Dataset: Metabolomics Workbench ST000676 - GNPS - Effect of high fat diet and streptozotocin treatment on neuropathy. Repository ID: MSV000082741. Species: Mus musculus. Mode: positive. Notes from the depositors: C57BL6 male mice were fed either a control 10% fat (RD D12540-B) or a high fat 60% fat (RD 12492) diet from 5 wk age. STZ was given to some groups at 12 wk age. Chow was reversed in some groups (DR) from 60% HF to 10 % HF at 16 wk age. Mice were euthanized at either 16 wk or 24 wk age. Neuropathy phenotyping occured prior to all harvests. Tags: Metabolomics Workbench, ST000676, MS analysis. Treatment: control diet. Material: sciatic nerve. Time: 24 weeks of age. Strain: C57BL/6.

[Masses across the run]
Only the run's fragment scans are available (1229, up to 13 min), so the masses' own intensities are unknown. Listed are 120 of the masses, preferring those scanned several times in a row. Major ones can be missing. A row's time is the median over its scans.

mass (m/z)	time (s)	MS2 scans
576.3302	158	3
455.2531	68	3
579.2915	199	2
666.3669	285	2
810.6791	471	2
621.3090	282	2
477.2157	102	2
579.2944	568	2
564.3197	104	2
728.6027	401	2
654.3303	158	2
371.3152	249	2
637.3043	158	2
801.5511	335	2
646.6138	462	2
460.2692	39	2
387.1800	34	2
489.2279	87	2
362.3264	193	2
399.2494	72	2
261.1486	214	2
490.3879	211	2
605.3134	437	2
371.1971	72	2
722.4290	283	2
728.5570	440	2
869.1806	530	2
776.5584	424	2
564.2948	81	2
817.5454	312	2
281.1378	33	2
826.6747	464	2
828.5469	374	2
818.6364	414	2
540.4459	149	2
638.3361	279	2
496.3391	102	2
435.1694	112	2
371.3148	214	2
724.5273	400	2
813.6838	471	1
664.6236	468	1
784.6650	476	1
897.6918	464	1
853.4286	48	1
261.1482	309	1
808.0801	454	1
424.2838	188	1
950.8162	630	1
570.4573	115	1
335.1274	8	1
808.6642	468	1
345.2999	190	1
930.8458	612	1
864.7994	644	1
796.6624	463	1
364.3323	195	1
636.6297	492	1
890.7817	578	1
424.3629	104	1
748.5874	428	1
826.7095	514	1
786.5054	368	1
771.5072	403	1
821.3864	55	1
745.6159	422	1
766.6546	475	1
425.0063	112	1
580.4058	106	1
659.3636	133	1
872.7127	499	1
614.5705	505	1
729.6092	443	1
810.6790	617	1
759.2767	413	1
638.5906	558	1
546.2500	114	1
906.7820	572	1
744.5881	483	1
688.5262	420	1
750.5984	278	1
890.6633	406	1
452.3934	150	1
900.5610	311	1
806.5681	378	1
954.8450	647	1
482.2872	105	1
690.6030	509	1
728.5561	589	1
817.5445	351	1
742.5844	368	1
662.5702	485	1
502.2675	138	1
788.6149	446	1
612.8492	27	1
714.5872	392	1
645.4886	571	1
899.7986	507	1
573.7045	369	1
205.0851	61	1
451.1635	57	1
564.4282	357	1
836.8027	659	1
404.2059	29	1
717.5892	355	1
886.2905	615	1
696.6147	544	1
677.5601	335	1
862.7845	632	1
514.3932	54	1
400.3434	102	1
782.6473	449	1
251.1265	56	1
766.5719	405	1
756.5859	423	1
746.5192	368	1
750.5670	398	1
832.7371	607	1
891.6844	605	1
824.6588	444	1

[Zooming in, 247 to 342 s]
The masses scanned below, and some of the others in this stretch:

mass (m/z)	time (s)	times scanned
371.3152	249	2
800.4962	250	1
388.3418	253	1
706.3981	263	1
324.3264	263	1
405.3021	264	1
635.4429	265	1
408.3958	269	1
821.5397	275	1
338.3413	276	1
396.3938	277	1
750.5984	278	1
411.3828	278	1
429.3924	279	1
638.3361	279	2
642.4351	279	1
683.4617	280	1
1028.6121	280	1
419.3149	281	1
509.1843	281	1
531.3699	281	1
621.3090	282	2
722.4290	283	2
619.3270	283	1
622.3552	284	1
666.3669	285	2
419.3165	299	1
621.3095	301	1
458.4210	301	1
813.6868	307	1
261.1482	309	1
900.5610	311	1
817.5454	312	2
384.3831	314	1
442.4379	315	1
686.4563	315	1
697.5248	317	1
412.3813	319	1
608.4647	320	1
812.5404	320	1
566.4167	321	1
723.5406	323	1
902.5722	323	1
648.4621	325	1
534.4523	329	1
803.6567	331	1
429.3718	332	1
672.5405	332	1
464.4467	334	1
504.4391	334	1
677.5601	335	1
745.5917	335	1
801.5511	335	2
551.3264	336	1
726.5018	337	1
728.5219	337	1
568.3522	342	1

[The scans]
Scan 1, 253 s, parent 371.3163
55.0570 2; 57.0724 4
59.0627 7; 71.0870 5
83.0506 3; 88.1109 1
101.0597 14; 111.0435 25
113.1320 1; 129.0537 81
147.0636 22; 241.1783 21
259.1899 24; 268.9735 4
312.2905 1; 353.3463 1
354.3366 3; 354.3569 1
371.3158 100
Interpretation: [M+H]+, C22H42O4, CCCCC(CC)COC(=O)CCCCC(=O)OCC(CC)CCCC, Di(2-ethylhexyl) adipate [level 2].
Peak formulas, by exact mass: 371.3158 = C22H43O4+ precursor | 259.1899 = C14H27O4+ | 241.1783 = C14H25O3+ | 129.0537 = C6H9O3+ | 111.0435 = C6H7O2+ | 101.0597 = C5H9O2+

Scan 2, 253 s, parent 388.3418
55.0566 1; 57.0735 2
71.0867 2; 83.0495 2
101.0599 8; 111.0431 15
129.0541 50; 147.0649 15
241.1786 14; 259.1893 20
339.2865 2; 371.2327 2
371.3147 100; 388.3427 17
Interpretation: Appears at about the same time as scan 1, and together they fit one molecule, C22H42O4, as [M+H]+ there and [M+NH4]+ here. So this ion is probably C22H46NO4+.
Peak formulas, by exact mass: 388.3427 = C22H46NO4+ precursor | 371.3147 = C22H43O4+ | 259.1893 = C14H27O4+ | 147.0649 = C6H11O4+ | 129.0541 = C6H9O3+ | 111.0431 = C6H7O2+ | 101.0599 = C5H9O2+

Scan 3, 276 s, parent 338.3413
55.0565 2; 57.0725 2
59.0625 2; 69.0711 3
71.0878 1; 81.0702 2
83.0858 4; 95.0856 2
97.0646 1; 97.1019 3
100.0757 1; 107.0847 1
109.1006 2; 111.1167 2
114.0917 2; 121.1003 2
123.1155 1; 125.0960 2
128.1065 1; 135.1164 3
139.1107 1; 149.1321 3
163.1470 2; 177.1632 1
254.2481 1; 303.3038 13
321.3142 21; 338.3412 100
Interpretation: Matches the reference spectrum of FA 22:1 amide: C22H43NO, ion [M+H]+. Class: fatty acid amide.
Peak formulas, by exact mass: 338.3412 = C22H44NO+ precursor | 321.3142 = C22H41O+ | 303.3038 = C22H39+ | 254.2481 = C16H32NO+ | 177.1632 = C13H21+ | 163.1470 = C12H19+ | 149.1321 = C11H17+ | 139.1107 = C9H15O+ | 135.1164 = C10H15+ | 128.1065 = C7H14NO+ | 125.0960 = C8H13O+ | 123.1155 = C9H15+ | 121.1003 = C9H13+ | 114.0917 = C6H12NO+ | 111.1167 = C8H15+ | 109.1006 = C8H13+ | 107.0847 = C8H11+ | 100.0757 = C5H10NO+ | 97.1019 = C7H13+ | 97.0646 = C6H9O+ | 95.0856 = C7H11+ | 83.0858 = C6H11+ | 81.0702 = C6H9+

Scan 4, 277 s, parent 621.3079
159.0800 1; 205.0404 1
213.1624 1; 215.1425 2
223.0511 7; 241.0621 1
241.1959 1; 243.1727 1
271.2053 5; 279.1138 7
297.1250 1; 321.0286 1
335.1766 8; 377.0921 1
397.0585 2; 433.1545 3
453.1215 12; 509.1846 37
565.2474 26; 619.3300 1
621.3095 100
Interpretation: Likely formula C33H50O7P2 ([M+H]+, ion C33H51O7P2+). (p = 0.94). Likely class: Benzene and substituted derivatives.
Peak formulas, by exact mass: 621.3095 = C33H51O7P2+ precursor | 565.2474 = C29H43O7P2+ | 509.1846 = C25H35O7P2+ | 453.1215 = C21H27O7P2+ | 433.1545 = C19H31O7P2+ | 397.0585 = C17H19O7P2+ | 271.2053 = C19H27O+ | 223.0511 = C11H12O3P+ | 215.1425 = C15H19O+

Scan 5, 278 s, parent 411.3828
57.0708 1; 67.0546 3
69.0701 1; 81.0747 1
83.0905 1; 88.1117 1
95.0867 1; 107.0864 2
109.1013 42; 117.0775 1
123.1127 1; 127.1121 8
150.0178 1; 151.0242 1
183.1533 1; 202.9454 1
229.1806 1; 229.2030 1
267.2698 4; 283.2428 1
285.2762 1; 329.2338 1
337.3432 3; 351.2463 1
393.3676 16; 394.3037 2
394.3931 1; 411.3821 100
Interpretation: Ion formula C26H51O3+; adduct and structure open. (p = 1.00). Likely class: Fatty Acyls.
Peak formulas, by exact mass: 411.3821 = C26H51O3+ precursor | 267.2698 = C18H35O+ | 127.1121 = C8H15O+ | 109.1013 = C8H13+ | 67.0546 = C5H7+

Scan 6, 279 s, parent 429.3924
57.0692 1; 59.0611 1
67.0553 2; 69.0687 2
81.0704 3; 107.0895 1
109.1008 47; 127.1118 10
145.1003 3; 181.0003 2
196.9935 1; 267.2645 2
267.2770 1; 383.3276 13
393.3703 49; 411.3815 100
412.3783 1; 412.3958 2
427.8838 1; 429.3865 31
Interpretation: Likely formula C26H52O4 ([M+H]+, ion C26H53O4+). (p = 0.99). Likely class: Fatty Acyls.
Peak formulas, by exact mass: 411.3815 = C26H51O3+ | 393.3703 = C26H49O2+ | 127.1118 = C8H15O+ | 109.1008 = C8H13+

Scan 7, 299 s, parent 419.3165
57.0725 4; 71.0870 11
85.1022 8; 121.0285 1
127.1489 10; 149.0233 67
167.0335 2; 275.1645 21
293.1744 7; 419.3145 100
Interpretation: Ion formula C26H43O4+; adduct and structure open. (p = 0.99).
Peak formulas, by exact mass: 419.3145 = C26H43O4+ precursor | 293.1744 = C17H25O4+ | 275.1645 = C17H23O3+ | 149.0233 = C8H5O3+ | 127.1489 = C9H19+ | 85.1022 = C6H13+

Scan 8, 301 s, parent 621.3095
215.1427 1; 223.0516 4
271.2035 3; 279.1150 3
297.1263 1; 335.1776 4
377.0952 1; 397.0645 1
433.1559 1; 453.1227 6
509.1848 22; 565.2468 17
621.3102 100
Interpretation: Likely formula C33H50O7P2 ([M+H]+, ion C33H51O7P2+). (p = 0.93). Likely class: Benzene and substituted derivatives.
Peak formulas, by exact mass: 621.3102 = C33H51O7P2+ precursor | 565.2468 = C29H43O7P2+ | 509.1848 = C25H35O7P2+ | 453.1227 = C21H27O7P2+ | 433.1559 = C19H31O7P2+ | 271.2035 = C19H27O+ | 223.0516 = C11H12O3P+ | 215.1427 = C15H19O+

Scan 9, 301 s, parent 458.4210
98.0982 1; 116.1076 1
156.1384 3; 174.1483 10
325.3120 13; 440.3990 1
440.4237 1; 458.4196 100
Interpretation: Likely formula C27H55NO4 ([M+H]+, ion C27H56NO4+). (p = 0.94).
Ranked candidates for C27H55NO4 [M+H]+: CCCCCCCCCCCCCCCCCC(=O)OC(C)CN(CC(C)O)CC(C)O (in silico) 0.10 | other 0.90
Peak formulas, by exact mass: 458.4196 = C27H56NO4+ precursor | 325.3120 = C21H41O2+ | 174.1483 = C9H20NO2+ | 156.1384 = C9H18NO+

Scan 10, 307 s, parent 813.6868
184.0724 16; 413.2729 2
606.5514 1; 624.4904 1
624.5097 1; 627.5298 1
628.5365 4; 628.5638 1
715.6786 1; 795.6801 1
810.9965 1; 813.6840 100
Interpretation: Fragments are those of a sphingomyelin. Mass fits SM 42:2;O2, C47H93N2O6P, as [M+H]+.
Peak formulas, by exact mass: 813.6840 = C47H94N2O6P+ precursor | 184.0724 = C5H15NO4P+

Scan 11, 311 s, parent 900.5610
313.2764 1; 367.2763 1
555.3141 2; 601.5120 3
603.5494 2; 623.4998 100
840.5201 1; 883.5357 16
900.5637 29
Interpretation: [M+NH4]+ of PI 38:6, C47H79O13P (rule-based lipid annotation). Only the total of carbons and double bonds is known.
Peak formulas, by exact mass: 900.5637 = C47H83NO13P+ precursor | 883.5357 = C47H80O13P+

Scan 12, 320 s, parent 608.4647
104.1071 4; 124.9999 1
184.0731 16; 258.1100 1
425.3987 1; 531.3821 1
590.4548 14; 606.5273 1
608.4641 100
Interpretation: [M+H]+ of LPC 24:0, C32H66NO7P (rule-based lipid annotation). The spectrum gives chain length, not branching or attachment site.
Peak formulas, by exact mass: 608.4641 = C32H67NO7P+ precursor | 590.4548 = C32H65NO6P+ | 425.3987 = C27H53O3+ | 184.0731 = C5H15NO4P+ | 104.1071 = C5H14NO+

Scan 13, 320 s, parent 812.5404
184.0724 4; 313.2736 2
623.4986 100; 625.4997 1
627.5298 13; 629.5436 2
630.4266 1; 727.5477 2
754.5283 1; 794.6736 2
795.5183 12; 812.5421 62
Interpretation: Fragments are those of a phosphatidylglycerol (or its isomer BMP). Mass fits PG 38:6, C44H75O10P, as [M+NH4]+.
Peak formulas, by exact mass: 812.5421 = C44H79NO10P+ precursor | 795.5183 = C44H76O10P+

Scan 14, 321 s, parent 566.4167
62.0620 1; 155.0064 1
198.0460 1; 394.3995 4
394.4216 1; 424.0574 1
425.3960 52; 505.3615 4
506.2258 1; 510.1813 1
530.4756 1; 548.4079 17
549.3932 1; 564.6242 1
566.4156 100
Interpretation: [M+H]+ of LPE 24:0, C29H60NO7P (rule-based lipid annotation).
Peak formulas, by exact mass: 566.4156 = C29H61NO7P+ precursor | 548.4079 = C29H59NO6P+ | 505.3615 = C27H54O6P+ | 425.3960 = C27H53O3+

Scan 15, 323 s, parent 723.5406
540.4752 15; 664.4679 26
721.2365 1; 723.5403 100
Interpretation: Likely formula C39H77N2O6P ([M+Na]+, ion C39H77N2NaO6P+). (p = 0.97). Likely class: Sphingolipids.
Peak formulas, by exact mass: 723.5403 = C39H77N2NaO6P+ precursor | 664.4679 = C36H68NNaO6P+

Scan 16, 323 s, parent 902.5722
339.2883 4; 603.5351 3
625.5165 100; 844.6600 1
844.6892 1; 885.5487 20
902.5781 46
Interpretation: Fragments are those of a phosphatidylinositol. Mass fits PI 38:5, C47H81O13P, as [M+NH4]+.
Peak formulas, by exact mass: 902.5781 = C47H85NO13P+ precursor | 885.5487 = C47H82O13P+

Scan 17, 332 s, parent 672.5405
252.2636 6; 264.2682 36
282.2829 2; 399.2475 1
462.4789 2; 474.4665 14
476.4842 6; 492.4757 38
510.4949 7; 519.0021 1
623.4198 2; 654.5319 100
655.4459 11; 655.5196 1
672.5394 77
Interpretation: [M+H]+ of HexCer 18:1;O2/14:0, C38H73NO8 (rule-based lipid annotation). Double-bond positions are not determined.
Peak formulas, by exact mass: 672.5394 = C38H74NO8+ precursor | 654.5319 = C38H72NO7+ | 492.4757 = C32H62NO2+ | 476.4842 = C32H62NO+ | 474.4665 = C32H60NO+ | 264.2682 = C18H34N+

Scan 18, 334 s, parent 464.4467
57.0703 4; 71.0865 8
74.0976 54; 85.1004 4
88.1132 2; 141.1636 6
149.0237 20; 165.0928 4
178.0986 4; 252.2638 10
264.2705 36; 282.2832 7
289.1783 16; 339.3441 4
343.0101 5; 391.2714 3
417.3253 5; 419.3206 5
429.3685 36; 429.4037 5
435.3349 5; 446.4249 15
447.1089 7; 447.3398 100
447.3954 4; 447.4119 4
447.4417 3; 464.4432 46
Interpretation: Lipid: Cer 18:1;O2/12:0 (C30H59NO3, [M+H-H2O]+).
Peak formulas, by exact mass: 464.4432 = C30H58NO2+ precursor | 141.1636 = C10H21+ | 85.1004 = C6H13+ | 71.0865 = C5H11+ | 57.0703 = C4H9+

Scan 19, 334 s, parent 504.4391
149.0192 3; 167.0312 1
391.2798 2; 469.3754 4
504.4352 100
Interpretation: Ion formula C30H59NNaO3+; adduct and structure open. This ion alone may not settle the call.

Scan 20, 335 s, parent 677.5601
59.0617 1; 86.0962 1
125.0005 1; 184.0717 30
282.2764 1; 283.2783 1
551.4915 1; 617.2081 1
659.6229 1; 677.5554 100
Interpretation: sphingomyelin; SM 32:0;O2; C37H77N2O6P; [M+H]+. Only the total of carbons and double bonds is known.
Peak formulas, by exact mass: 677.5554 = C37H78N2O6P+ precursor | 184.0717 = C5H15NO4P+

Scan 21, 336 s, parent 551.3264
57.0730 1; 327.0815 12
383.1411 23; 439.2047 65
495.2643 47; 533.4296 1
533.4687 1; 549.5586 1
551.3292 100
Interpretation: Tentatively bis(2,4-ditert-butylphenyl) phenyl phosphate, CC(C)(C)c1ccc(OP(=O)(Oc2ccccc2)Oc2ccc(C(C)(C)C)cc2C(C)(C)C)c(C(C)(C)C)c1 (C34H47O4P, [M+H]+). (p = 0.55). Likely class: Organic phosphoric acids and derivatives.
Ranked candidates for C34H47O4P [M+H]+: bis(2,4-ditert-butylphenyl) phenyl phosphate, CC(C)(C)c1ccc(OP(=O)(Oc2ccccc2)Oc2ccc(C(C)(C)C)cc2C(C)(C)C)c(C(C)(C)C)c1 0.55 | other 0.45
Peak formulas, by exact mass: 551.3292 = C34H48O4P+ precursor | 495.2643 = C30H40O4P+ | 439.2047 = C26H32O4P+ | 383.1411 = C22H24O4P+

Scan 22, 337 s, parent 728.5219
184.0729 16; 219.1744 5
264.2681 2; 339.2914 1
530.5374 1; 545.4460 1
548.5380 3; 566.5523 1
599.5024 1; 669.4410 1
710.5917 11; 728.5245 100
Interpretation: PC 32:3, C40H74NO8P, [M+H]+; phosphatidylcholine by its class-specific fragments.
Peak formulas, by exact mass: 728.5245 = C40H75NO8P+ precursor | 599.5024 = C39H67O4+ | 566.5523 = C36H72NO3+ | 548.5380 = C36H70NO2+ | 264.2681 = C18H34N+ | 219.1744 = C15H23O+ | 184.0729 = C5H15NO4P+

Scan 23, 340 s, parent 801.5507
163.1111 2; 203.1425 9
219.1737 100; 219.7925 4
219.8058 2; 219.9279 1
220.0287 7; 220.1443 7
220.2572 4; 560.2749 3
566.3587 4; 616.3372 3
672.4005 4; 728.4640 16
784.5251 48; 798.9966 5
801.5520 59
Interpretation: Tentatively Irganox 3114, CC(C)(C)c1cc(Cn2c(=O)n(Cc3cc(C(C)(C)C)c(O)c(C(C)(C)C)c3)c(=O)n(Cc3cc(C(C)(C)C)c(O)c(C(C)(C)C)c3)c2=O)cc(C(C)(C)C)c1O (C48H69N3O6, [M+NH4]+). (p = 0.66).
Ranked candidates for C48H69N3O6 [M+NH4]+: Irganox 3114, CC(C)(C)c1cc(Cn2c(=O)n(Cc3cc(C(C)(C)C)c(O)c(C(C)(C)C)c3)c(=O)n(Cc3cc(C(C)(C)C)c(O)c(C(C)(C)C)c3)c2=O)cc(C(C)(C)C)c1O 0.66 | other 0.34
Peak formulas, by exact mass: 801.5520 = C48H73N4O6+ precursor | 784.5251 = C48H70N3O6+ | 728.4640 = C44H62N3O6+ | 672.4005 = C40H54N3O6+ | 220.1443 = C12H18N3O+ | 219.1737 = C15H23O+ | 203.1425 = C14H19O+

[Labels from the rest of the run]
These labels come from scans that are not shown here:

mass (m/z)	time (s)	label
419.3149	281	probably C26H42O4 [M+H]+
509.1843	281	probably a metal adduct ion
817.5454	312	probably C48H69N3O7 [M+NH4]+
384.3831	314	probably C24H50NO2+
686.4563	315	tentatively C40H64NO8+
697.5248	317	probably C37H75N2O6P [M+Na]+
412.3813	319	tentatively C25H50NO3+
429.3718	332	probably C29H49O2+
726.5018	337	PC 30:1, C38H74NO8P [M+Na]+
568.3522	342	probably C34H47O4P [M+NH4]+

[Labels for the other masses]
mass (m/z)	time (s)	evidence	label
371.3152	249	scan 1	putatively Di(2-ethylhexyl) adipate, C22H42O4 [M+H]+, usually a lab contaminant
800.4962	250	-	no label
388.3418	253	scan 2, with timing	probably [M+NH4]+ of the molecule that gives 371.3152 (putatively Di(2-ethylhexyl) adipate), usually a lab contaminant
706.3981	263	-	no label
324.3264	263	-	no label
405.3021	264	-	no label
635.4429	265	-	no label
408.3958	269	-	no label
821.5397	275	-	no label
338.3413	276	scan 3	putatively FA 22:1 amide, C22H43NO [M+H]+, usually a lab contaminant
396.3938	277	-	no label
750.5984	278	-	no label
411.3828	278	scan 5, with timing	probably [M+H-H2O]+ of the molecule that gives 429.3924 (C26H52O4)
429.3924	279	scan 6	probably C26H52O4 [M+H]+
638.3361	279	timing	probably [M+NH4]+ of the molecule that gives 621.3090 (C33H50O7P2)
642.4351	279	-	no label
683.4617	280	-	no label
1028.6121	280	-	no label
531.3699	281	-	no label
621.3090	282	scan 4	probably C33H50O7P2 [M+H]+
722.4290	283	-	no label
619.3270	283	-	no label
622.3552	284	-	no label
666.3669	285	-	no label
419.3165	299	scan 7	C26H43O4+
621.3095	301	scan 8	probably C33H50O7P2 [M+H]+
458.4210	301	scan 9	probably C27H55NO4 [M+H]+
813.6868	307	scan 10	SM 42:2;O2, C47H93N2O6P [M+H]+
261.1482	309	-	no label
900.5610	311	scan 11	PI 38:6, C47H79O13P [M+NH4]+
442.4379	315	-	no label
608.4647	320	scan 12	LPC 24:0, C32H66NO7P [M+H]+
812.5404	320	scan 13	PG 38:6 or its isomer BMP, C44H75O10P [M+NH4]+
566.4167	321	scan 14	LPE 24:0, C29H60NO7P [M+H]+
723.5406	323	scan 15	probably C39H77N2O6P [M+Na]+
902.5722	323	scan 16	PI 38:5, C47H81O13P [M+NH4]+
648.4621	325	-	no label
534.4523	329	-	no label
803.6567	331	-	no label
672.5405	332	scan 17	HexCer 18:1;O2/14:0, C38H73NO8 [M+H]+
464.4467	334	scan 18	Cer 18:1;O2/12:0, C30H59NO3 [M+H-H2O]+
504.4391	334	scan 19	probably C30H59NNaO3+
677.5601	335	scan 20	SM 32:0;O2, C37H77N2O6P [M+H]+
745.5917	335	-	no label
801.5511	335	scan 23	tentatively Irganox 3114, C48H69N3O6 [M+NH4]+, usually a lab contaminant
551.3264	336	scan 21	tentatively bis(2,4-ditert-butylphenyl) phenyl phosphate, C34H47O4P [M+H]+, usually a lab contaminant
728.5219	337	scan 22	PC 32:3, C40H74NO8P [M+H]+

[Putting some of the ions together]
- At 249 s, 2 masses probably come from one molecule, putatively Di(2-ethylhexyl) adipate (C22H42O4), usually a lab contaminant: 371.3152 [M+H]+ and 388.3418 [M+NH4]+.
- At 279 s, 2 masses probably come from one molecule, C26H52O4: 429.3924 [M+H]+ and 411.3828 [M+H-H2O]+.
- At 282 s, 2 masses probably come from one molecule, C33H50O7P2: 621.3090 [M+H]+ and 638.3361 [M+NH4]+.